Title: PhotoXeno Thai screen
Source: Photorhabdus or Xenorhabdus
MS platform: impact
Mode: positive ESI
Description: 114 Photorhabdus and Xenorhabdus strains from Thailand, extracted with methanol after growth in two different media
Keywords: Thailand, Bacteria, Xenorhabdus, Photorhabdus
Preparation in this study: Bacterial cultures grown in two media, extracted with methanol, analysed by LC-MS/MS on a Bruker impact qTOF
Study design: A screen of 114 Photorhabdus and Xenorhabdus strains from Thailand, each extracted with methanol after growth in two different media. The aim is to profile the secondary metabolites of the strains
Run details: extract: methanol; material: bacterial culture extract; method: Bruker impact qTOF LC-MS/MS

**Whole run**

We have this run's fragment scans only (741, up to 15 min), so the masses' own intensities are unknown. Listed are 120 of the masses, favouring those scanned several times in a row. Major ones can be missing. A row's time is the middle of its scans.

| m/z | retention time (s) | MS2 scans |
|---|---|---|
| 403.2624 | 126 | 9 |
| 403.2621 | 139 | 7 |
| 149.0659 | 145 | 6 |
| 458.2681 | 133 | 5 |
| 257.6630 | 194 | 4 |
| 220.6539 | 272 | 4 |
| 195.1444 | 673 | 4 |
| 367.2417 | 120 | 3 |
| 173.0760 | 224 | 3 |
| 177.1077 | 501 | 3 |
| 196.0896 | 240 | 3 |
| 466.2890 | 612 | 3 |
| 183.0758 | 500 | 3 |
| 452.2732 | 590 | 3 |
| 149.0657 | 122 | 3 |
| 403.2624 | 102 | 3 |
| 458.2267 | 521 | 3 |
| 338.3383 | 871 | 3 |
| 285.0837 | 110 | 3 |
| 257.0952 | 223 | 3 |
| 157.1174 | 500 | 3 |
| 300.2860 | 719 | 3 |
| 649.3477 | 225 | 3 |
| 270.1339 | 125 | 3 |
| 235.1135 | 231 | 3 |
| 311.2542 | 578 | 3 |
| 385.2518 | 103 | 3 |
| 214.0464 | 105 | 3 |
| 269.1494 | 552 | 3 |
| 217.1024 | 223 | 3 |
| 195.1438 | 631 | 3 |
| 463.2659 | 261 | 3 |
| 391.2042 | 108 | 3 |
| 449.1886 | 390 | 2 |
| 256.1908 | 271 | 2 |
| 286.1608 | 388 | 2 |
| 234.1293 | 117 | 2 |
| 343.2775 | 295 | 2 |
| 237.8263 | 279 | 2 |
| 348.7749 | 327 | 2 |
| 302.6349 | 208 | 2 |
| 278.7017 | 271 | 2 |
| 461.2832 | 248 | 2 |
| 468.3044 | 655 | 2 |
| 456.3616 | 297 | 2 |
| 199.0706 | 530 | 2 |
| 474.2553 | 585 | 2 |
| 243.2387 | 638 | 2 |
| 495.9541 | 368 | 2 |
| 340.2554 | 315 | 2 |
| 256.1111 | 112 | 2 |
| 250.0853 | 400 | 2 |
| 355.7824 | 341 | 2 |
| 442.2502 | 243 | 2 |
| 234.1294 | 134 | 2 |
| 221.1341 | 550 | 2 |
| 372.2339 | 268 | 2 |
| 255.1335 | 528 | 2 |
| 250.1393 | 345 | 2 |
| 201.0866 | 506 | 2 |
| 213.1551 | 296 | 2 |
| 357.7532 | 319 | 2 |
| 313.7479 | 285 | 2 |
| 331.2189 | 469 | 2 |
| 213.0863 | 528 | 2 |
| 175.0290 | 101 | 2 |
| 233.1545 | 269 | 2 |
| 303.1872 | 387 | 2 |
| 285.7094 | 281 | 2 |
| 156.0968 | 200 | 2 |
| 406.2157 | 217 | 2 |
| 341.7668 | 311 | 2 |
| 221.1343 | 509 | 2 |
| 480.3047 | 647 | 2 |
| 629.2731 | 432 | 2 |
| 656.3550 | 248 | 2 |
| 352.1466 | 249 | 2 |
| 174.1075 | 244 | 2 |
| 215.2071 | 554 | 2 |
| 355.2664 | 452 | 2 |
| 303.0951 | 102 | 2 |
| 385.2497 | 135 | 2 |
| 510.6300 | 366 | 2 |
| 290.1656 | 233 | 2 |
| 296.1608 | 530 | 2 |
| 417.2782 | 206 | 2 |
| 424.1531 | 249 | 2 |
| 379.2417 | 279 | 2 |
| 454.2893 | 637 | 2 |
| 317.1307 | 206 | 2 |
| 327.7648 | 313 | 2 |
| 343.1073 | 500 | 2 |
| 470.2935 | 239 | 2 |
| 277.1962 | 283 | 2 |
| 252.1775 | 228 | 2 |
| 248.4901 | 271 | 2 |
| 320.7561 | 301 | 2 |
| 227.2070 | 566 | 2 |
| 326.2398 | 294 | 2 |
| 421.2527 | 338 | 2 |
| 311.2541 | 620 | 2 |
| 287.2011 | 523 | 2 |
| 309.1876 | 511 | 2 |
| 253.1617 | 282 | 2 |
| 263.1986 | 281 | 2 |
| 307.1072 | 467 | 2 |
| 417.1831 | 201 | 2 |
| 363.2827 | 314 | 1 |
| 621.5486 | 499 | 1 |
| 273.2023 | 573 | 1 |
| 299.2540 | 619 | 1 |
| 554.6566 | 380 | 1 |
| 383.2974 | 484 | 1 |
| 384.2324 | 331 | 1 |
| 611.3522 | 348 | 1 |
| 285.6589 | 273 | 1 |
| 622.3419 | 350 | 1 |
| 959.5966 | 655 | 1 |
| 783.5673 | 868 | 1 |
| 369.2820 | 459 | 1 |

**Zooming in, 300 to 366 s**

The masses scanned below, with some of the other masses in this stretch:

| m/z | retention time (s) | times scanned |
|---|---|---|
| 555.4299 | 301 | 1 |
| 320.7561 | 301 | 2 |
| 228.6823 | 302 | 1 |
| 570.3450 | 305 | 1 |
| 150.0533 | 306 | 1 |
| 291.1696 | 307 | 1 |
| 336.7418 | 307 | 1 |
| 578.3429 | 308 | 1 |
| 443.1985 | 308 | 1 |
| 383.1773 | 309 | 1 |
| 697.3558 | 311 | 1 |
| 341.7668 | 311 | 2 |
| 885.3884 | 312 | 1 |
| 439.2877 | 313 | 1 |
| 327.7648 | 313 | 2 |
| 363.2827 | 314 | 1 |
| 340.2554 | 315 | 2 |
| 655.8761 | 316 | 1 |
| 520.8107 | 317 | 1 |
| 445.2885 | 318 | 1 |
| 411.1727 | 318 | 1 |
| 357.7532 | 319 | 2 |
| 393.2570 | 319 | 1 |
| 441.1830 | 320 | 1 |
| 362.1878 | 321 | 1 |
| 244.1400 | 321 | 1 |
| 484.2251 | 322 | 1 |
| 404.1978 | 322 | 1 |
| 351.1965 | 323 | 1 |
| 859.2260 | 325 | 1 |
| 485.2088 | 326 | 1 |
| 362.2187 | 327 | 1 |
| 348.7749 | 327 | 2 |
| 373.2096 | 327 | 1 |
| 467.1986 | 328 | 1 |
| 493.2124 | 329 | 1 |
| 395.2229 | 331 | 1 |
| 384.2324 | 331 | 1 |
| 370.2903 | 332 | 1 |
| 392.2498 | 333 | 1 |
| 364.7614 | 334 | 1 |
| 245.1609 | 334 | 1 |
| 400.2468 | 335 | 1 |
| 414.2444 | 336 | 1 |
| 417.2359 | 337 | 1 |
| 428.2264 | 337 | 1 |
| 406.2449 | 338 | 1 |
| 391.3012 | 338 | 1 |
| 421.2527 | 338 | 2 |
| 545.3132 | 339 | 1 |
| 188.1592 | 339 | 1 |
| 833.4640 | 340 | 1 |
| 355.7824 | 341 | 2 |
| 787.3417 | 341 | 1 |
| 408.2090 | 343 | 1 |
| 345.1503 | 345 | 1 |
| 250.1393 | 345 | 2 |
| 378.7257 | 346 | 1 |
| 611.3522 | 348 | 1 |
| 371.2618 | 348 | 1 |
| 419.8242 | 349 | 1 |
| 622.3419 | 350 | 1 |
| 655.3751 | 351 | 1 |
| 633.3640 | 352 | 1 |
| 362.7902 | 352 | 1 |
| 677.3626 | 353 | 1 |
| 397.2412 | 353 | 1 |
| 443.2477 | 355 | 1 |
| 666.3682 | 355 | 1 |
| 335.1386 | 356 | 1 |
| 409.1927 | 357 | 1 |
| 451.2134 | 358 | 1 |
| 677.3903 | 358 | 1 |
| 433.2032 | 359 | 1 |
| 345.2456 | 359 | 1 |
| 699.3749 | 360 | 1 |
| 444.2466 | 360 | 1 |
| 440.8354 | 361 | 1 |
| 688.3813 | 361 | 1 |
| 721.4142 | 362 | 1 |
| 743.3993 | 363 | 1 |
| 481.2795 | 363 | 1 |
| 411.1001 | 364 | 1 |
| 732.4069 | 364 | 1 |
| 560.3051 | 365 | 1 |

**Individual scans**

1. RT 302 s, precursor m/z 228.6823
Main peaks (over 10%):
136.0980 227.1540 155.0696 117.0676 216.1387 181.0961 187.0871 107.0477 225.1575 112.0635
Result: No confident match or formula.

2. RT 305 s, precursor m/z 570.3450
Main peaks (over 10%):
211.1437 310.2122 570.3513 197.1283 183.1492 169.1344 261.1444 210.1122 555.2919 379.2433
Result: C27H48N5O8+; most likely C27H47N5O8 as [M+H]+. No structure assigned. A better scan would help confirm this.
Peak formulas, by exact mass:
- 570.3513 = C27H48N5O8+ (precursor)
- 211.1437 = C11H19N2O2+
- 210.1122 = C11H16NO3+
- 197.1283 = C10H17N2O2+
- 183.1492 = C10H19N2O+
- 169.1344 = C9H17N2O+

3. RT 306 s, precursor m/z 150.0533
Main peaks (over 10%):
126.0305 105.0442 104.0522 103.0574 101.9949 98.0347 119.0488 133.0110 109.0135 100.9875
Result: Tentative composition C8H8NO2+. Some main peaks are unassigned, so the spectrum may be mixed.

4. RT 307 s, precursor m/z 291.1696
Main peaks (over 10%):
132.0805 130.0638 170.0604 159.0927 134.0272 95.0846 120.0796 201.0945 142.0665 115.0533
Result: C16H23N2O3+; most likely C16H22N2O3 as [M+H]+. No structure assigned. A better scan would help confirm this.
Peak formulas, by exact mass:
- 132.0805 = C9H10N+
- 130.0638 = C9H8N+
- 120.0796 = C8H10N+
- 115.0533 = C9H7+
- 95.0846 = C7H11+

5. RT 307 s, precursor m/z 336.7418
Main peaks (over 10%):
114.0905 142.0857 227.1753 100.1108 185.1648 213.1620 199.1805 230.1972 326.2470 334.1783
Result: Fragments with one fitting formula: 100.1108 C6H14N+.

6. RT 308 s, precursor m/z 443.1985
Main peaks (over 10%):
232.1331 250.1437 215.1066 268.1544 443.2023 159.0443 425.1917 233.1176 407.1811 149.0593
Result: Likely Amicoumacin B, CC(C)CC(NC(=O)C(O)C(O)C(N)CC(=O)O)C(O)Cc1cccc(O)c1C(=O)O (C20H30N2O9, [M+H]+). Likely class: Carboxylic acids and derivatives.
Peak formulas, by exact mass:
- 443.2023 = C20H31N2O9+ (precursor)
- 425.1917 = C20H29N2O8+ loss of H2O
- 407.1811 = C20H27N2O7+ loss of 2 H2O
- 268.1544 = C14H22NO4+ from *NC(CC(C)C)C(O)Cc1cccc(O)c1C(=O)O
- 250.1437 = C14H20NO3+
- 233.1176 = C14H17O3+
- 232.1331 = C14H18NO2+
- 215.1066 = C14H15O2+
- 159.0443 = C10H7O2+
- 149.0593 = C9H9O2+
Possible structures for C20H30N2O9 [M+H]+ (probability):
- 0.74 Amicoumacin B, CC(C)CC(NC(=O)C(O)C(O)C(N)CC(=O)O)C(O)Cc1cccc(O)c1C(=O)O
- 0.26 other

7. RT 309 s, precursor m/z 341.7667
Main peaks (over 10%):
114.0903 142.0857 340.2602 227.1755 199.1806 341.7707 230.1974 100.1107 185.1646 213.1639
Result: Fragments with one fitting formula: 100.1107 C6H14N+.

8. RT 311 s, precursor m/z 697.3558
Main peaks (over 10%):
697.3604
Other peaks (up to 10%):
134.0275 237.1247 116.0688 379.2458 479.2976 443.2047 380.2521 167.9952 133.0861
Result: C30H58NaO16+; most likely C30H58O16 as [M+Na]+. No structure assigned. This ion alone may not settle the call.
Peak formulas, by exact mass:
- 697.3604 = C30H58NaO16+ (precursor)
- 479.2976 = C27H43O7+
- 443.2047 = C18H35O12+
- 133.0861 = C6H13O3+

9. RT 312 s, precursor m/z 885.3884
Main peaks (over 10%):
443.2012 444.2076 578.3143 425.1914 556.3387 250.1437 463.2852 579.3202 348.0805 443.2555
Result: Comes out with scan 6, and together they fit one molecule, C20H30N2O9, as [M+H]+ there and [2M+H]+ here. So this ion is probably C40H61N4O18+.
Peak formulas, by exact mass:
- 250.1437 = C14H20NO3+

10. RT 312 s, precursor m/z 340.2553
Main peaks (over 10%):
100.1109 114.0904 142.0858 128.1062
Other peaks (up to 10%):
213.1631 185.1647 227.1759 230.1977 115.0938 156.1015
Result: Fragments with one fitting formula: 100.1109 C6H14N+. Formula candidates: C18H34N3O3+, score 0.17.

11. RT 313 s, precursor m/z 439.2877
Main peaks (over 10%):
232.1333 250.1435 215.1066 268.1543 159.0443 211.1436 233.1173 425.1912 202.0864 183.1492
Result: Tentative composition C22H39N4O5+.
Peak formulas, by exact mass:
- 268.1543 = C14H22NO4+
- 250.1435 = C14H20NO3+
- 233.1173 = C14H17O3+
- 232.1333 = C14H18NO2+
- 215.1066 = C14H15O2+
- 211.1436 = C11H19N2O2+
- 202.0864 = C12H12NO2+
- 183.1492 = C10H19N2O+
- 159.0443 = C10H7O2+

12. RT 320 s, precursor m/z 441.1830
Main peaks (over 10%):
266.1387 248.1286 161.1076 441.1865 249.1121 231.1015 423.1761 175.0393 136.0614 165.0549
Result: C20H29N2O9+; most likely C20H28N2O9 as [M+H]+. No structure assigned.
Peak formulas, by exact mass:
- 441.1865 = C20H29N2O9+ (precursor)
- 423.1761 = C20H27N2O8+ loss of H2O
- 266.1387 = C14H20NO4+
- 249.1121 = C14H17O4+
- 248.1286 = C14H18NO3+
- 231.1015 = C14H15O3+
- 175.0393 = C10H7O3+
- 165.0549 = C9H9O3+
- 161.1076 = C10H13N2+
- 136.0614 = C4H10NO4+

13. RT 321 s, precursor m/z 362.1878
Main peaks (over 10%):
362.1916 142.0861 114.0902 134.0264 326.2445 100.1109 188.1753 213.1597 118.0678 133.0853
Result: Fragments with one fitting formula: 100.1109 C6H14N+.

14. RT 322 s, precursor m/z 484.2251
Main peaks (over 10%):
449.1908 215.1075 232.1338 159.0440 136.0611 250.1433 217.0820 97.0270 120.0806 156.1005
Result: C22H34N3O9+; most likely C22H30N2O9 as [M+NH4]+. No structure assigned.
Peak formulas, by exact mass:
- 449.1908 = C22H29N2O8+ loss of H2O + NH3
- 250.1433 = C14H20NO3+
- 232.1338 = C14H18NO2+
- 215.1075 = C14H15O2+
- 159.0440 = C10H7O2+
- 156.1005 = C8H14NO2+
- 136.0611 = C4H10NO4+
- 120.0806 = C8H10N+
- 97.0270 = C5H5O2+

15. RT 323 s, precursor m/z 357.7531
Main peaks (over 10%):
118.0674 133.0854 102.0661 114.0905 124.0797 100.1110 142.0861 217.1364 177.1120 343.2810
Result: Fragments with one fitting formula: 100.1110 C6H14N+.

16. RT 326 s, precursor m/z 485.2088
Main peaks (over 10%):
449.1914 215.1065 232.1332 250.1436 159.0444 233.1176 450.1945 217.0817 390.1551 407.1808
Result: C22H33N2O10+; most likely C22H32N2O10 as [M+H]+. No structure assigned. Likely class: Carboxylic acids and derivatives.
Peak formulas, by exact mass:
- 449.1914 = C22H29N2O8+ loss of 2 H2O
- 407.1808 = C20H27N2O7+ loss of C2H6O3
- 390.1551 = C20H24NO7+
- 250.1436 = C14H20NO3+
- 233.1176 = C14H17O3+
- 232.1332 = C14H18NO2+
- 217.0817 = C8H13N2O5+
- 215.1065 = C14H15O2+
- 159.0444 = C10H7O2+
Possible structures for C22H32N2O10 [M+H]+ (probability):
- 0.18 CC(=O)NC(CC(=O)O)C(O)C(O)C(=O)NC(CC(C)C)C(O)Cc1cccc(O)c1C(=O)O (in silico)
- 0.82 other

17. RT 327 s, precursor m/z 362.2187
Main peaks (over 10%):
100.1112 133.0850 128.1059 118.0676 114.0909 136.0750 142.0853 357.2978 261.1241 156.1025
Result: Fragments with one fitting formula: 156.1025 C8H14NO2+, 100.1112 C6H14N+.

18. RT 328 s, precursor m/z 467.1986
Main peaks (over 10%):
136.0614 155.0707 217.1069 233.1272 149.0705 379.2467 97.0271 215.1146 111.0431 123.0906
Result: The ion is C22H31N2O9+. This ion alone may not settle the call.
Peak formulas, by exact mass:
- 233.1272 = C13H17N2O2+
- 217.1069 = C10H17O5+
- 155.0707 = C8H11O3+
- 149.0705 = C8H9N2O+
- 136.0614 = C4H10NO4+
- 123.0906 = C7H11N2+
- 111.0431 = C6H7O2+
- 97.0271 = C5H5O2+

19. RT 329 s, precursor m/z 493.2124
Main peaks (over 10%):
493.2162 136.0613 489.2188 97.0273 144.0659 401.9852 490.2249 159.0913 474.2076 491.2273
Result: No annotation.

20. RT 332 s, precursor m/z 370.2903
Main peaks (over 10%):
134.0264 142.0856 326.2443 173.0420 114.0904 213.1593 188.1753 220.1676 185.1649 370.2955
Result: Tentative composition C21H40NO4+. A better scan would help confirm this.

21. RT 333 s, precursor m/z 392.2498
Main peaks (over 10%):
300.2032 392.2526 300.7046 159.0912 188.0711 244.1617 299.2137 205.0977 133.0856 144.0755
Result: Unassigned.

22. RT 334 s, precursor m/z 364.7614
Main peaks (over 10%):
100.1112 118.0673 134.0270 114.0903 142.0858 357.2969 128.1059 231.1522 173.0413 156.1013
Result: Fragments with one fitting formula: 100.1112 C6H14N+.

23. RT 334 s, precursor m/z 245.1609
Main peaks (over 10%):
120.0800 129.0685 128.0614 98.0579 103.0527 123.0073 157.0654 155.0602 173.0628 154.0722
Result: Unassigned.

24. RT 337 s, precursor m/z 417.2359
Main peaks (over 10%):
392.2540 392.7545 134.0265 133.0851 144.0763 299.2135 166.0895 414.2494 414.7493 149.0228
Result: C23H33N2O5+; most likely C23H32N2O5 as [M+H]+. No structure assigned. Some main peaks are unassigned, so the spectrum may be mixed.

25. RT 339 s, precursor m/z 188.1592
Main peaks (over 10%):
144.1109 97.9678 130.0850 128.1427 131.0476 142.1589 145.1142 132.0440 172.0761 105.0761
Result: No confident match or formula.

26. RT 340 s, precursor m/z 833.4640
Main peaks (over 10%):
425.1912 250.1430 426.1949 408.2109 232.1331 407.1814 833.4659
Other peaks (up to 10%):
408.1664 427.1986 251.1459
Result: Tentative composition C46H65N4O10+. This ion alone may not settle the call.
Peak formulas, by exact mass:
- 833.4659 = C46H65N4O10+ (precursor)
- 250.1430 = C14H20NO3+
- 232.1331 = C14H18NO2+

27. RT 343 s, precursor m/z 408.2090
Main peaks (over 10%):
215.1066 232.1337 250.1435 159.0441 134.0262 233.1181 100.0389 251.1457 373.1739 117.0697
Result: C20H30N3O6+; most likely C20H29N3O6 as [M+H]+. No structure assigned. Likely class: Carboxylic acids and derivatives.
Peak formulas, by exact mass:
- 373.1739 = C20H25N2O5+ loss of H2O + NH3
- 250.1435 = C14H20NO3+
- 232.1337 = C14H18NO2+
- 215.1066 = C14H15O2+
- 159.0441 = C10H7O2+
- 117.0697 = C9H9+
- 100.0389 = C4H6NO2+
Possible structures for C20H29N3O6 [M+H]+ (probability):
- 0.11 CC(C)CC(NC(=O)CC(O)C(N)CC(N)=O)C1Cc2cccc(O)c2C(=O)O1 (in silico)
- 0.89 other

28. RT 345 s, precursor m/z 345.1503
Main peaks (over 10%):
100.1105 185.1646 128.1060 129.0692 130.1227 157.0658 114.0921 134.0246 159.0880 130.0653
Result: Tentative composition C16H25O8+. The call may need more than this one scan. Some main peaks are unassigned, so the spectrum may be mixed.

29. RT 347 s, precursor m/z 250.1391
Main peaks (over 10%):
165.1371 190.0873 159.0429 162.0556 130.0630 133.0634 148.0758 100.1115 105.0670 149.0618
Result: The ion is C14H20NO3+. A better scan would help confirm this.

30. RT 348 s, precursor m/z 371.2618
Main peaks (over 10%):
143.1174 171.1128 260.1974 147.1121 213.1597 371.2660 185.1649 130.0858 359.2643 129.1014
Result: Formula candidates: C18H35N4O4+, score 0.12.

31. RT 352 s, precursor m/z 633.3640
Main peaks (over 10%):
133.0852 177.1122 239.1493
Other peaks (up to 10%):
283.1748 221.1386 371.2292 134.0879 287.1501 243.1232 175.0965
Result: Tentative composition C28H57O15+. A better scan would help confirm this.
Peak formulas, by exact mass:
- 371.2292 = C16H35O9+
- 287.1501 = C14H23O6+
- 283.1748 = C12H27O7+
- 243.1232 = C12H19O5+
- 239.1493 = C10H23O6+
- 221.1386 = C10H21O5+
- 177.1122 = C8H17O4+
- 175.0965 = C8H15O4+
- 133.0852 = C6H13O3+
Possible structures for C28H56O15 [M+H]+ (probability):
- 0.27 COC(=O)CCOCCOCCOCCOCCOCCOCCOCCOCCOCCOCCOCCOCCO
- 0.07 CC(=O)OCCOCCOCCOCCOCCOCCOCCOCCOCCOCCOCCOCCOCCO
- 0.66 other

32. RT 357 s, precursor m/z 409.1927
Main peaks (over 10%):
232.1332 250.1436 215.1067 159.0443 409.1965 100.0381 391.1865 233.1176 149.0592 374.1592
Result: C20H29N2O7+; most likely C20H28N2O7 as [M+H]+. No structure assigned.
Peak formulas, by exact mass:
- 409.1965 = C20H29N2O7+ (precursor)
- 391.1865 = C20H27N2O6+ loss of H2O
- 374.1592 = C20H24NO6+ loss of H2O + NH3
- 250.1436 = C14H20NO3+
- 233.1176 = C14H17O3+
- 232.1332 = C14H18NO2+
- 215.1067 = C14H15O2+
- 159.0443 = C10H7O2+
- 149.0592 = C9H9O2+
- 100.0381 = C4H6NO2+
Possible structures (probability):
- 0.06 Bacillcoumacin B, CC(=O)NCC(O)C(O)C(=O)NC(CC(C)C)C1Cc2cccc(O)c2C(=O)O1 as [M+H]+
- 0.04 Bacillcoumacin D, CC(C)CC(NC(=O)C(O)C1CCC(=O)O1)C1Cc2cccc(O)c2C(=O)O1 as [M+NH4]+
- 0.90 other

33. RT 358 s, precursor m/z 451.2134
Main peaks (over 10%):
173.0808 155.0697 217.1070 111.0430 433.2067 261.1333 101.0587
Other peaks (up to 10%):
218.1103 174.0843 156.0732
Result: C20H35O11+; most likely C20H34O11 as [M+H]+. No structure assigned. Likely class: Carboxylic acids and derivatives.
Peak formulas, by exact mass:
- 433.2067 = C20H33O10+ loss of H2O
- 261.1333 = C12H21O6+
- 217.1070 = C10H17O5+
- 173.0808 = C8H13O4+
- 155.0697 = C8H11O3+
- 111.0430 = C6H7O2+
- 101.0587 = C5H9O2+
Possible structures for C20H34O11 [M+H]+ (probability):
- 0.08 O=C(O)CCCCC(=O)OCCOCCOC(=O)CCCCC(=O)OCCOCCO (in silico)
- 0.06 O=C(CCCCC(=O)OCCOCCOC(=O)CCCCC(=O)OCCO)OCCO (in silico)
- 0.86 other

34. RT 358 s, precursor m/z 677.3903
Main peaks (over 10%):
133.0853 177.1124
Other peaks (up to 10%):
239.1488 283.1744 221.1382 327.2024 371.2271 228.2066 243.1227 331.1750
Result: Formula candidates: C30H61O16+, score 0.13.

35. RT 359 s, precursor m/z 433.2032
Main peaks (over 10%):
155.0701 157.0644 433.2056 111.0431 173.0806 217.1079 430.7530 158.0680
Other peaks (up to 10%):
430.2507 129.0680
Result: Comes out with scan 33, and the two masses fit one molecule, C20H34O11, as [M+H]+ there and [M+H-H2O]+ here. The ion is then C20H33O10+.
Peak formulas, by exact mass:
- 433.2056 = C20H33O10+ (precursor)
- 217.1079 = C10H17O5+
- 173.0806 = C8H13O4+
- 157.0644 = C11H9O+
- 155.0701 = C8H11O3+
- 129.0680 = C10H9+
- 111.0431 = C6H7O2+

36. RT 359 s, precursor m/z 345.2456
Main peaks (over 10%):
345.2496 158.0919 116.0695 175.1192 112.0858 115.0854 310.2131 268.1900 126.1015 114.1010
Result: C16H33N4O4+; most likely C16H32N4O4 as [M+H]+. No structure assigned. Likely class: Carboxylic acids and derivatives.
Peak formulas, by exact mass:
- 345.2496 = C16H33N4O4+ (precursor)
- 310.2131 = C16H28N3O3+ loss of H2O + NH3
- 268.1900 = C15H26NO3+ loss of CH7N3O
- 158.0919 = C6H12N3O2+
- 126.1015 = C6H12N3+
- 116.0695 = C5H10NO2+
- 115.0854 = C5H11N2O+
- 114.1010 = C5H12N3+
- 112.0858 = C5H10N3+
Possible structures for C16H32N4O4 [M+H]+ (probability):
- 0.21 CCCCCCCC(O)CC(=O)NC(CCCNC(=N)N)C(=O)O (in silico)
- 0.79 other

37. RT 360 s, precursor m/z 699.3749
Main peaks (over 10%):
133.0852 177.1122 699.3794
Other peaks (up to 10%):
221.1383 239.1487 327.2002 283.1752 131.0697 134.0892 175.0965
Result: Formula candidates: C32H59O16+, score 0.33.

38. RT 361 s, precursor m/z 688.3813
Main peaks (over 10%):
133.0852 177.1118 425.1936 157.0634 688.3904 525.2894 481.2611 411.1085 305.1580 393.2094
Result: Formula candidates: C41H54NO8+, score 0.17.

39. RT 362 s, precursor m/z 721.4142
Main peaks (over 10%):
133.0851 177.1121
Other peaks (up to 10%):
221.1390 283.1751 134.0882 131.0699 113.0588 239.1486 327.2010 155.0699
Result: Formula candidates: C39H61O12+, score 0.15.

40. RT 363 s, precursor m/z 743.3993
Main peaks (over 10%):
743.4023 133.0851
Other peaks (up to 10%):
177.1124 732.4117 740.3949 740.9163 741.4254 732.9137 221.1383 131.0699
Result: Formula candidates: C34H63O17+, score 0.09.

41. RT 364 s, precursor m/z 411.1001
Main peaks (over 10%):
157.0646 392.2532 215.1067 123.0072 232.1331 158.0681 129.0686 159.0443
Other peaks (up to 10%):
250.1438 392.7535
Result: Formula candidates: C17H19N2O10+, score 0.23.

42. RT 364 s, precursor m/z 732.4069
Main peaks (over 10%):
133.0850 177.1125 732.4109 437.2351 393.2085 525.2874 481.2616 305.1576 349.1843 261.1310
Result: Formula candidates: C43H58NO9+, score 0.09.

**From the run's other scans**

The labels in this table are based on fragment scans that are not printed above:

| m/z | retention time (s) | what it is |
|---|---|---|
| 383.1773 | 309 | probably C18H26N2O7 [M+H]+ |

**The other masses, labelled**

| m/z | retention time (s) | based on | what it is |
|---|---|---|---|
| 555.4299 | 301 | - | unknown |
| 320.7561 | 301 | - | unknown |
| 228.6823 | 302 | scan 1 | unknown |
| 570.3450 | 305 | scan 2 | probably C27H47N5O8 [M+H]+ |
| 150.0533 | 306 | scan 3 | tentatively C8H8NO2+ (the spectrum may be mixed) |
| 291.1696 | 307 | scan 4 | probably C16H22N2O3 [M+H]+ |
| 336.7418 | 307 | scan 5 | unknown |
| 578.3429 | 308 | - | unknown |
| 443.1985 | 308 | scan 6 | likely Amicoumacin B, C20H30N2O9 [M+H]+ |
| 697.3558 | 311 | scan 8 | probably C30H58O16 [M+Na]+ |
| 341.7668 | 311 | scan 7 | unknown |
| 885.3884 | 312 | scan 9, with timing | probably [2M+H]+ of the molecule that gives 443.1985 (likely Amicoumacin B) |
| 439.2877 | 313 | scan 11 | tentatively C22H39N4O5+ |
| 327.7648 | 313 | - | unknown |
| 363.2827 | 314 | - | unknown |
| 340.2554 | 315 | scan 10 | unknown |
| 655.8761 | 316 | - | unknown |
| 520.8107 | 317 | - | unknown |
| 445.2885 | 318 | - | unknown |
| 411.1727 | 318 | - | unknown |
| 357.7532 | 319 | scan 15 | unknown |
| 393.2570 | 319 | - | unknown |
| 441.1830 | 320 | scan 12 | probably C20H28N2O9 [M+H]+ |
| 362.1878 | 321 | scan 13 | unknown |
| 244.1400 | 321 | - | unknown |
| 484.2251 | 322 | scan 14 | probably C22H30N2O9 [M+NH4]+ |
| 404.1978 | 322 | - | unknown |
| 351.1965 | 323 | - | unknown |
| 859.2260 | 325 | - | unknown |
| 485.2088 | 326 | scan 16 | probably C22H32N2O10 [M+H]+ |
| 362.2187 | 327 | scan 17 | unknown |
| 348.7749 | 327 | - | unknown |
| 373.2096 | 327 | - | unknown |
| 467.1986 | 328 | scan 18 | probably C22H31N2O9+ |
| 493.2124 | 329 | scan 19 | unknown |
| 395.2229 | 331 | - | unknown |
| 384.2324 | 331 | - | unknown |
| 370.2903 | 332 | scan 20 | tentatively C21H40NO4+ |
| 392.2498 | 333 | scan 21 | unknown |
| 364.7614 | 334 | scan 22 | unknown |
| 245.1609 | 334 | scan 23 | unknown |
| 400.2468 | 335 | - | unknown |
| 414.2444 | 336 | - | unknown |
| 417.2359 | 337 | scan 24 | probably C23H32N2O5 [M+H]+ (the spectrum may be mixed) |
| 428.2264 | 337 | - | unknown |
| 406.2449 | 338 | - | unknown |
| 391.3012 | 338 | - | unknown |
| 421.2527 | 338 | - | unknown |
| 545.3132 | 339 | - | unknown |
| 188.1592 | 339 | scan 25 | unknown |
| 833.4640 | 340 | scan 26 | tentatively C46H65N4O10+ |
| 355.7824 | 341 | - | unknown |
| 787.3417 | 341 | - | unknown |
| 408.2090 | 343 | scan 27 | probably C20H29N3O6 [M+H]+ |
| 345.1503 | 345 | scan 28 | tentatively C16H25O8+ (the spectrum may be mixed) |
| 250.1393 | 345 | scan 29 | probably C14H20NO3+ |
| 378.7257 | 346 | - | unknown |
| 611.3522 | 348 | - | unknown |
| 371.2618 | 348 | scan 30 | unknown |
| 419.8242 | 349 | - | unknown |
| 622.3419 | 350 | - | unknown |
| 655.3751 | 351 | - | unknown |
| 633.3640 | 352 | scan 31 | tentatively C28H57O15+ |
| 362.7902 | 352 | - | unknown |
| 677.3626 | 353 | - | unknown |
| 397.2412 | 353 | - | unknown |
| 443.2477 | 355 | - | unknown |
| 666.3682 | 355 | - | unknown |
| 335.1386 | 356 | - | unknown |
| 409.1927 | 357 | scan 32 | probably C20H28N2O7 [M+H]+ |
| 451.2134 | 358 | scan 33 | probably C20H34O11 [M+H]+ |
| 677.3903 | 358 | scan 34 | unknown |
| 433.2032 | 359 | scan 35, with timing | probably [M+H-H2O]+ of the molecule that gives 451.2134 (C20H34O11) |
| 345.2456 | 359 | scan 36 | probably C16H32N4O4 [M+H]+ |
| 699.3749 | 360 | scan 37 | unknown |
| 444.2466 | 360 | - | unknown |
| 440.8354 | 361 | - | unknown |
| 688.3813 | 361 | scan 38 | unknown |
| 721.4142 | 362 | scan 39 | unknown |
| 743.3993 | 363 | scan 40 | unknown |
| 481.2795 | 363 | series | likely an ethoxylated polymer, one of a series 44.026 Da apart in neutral mass |
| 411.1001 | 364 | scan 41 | unknown |
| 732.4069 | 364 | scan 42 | unknown |
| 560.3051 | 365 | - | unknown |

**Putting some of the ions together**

- At 308 s, 2 masses probably come from one molecule, likely Amicoumacin B (C20H30N2O9): 443.1985 [M+H]+ and 885.3884 [2M+H]+.
- At 358 s, 2 masses probably come from one molecule, C20H34O11: 451.2134 [M+H]+ and 433.2032 [M+H-H2O]+.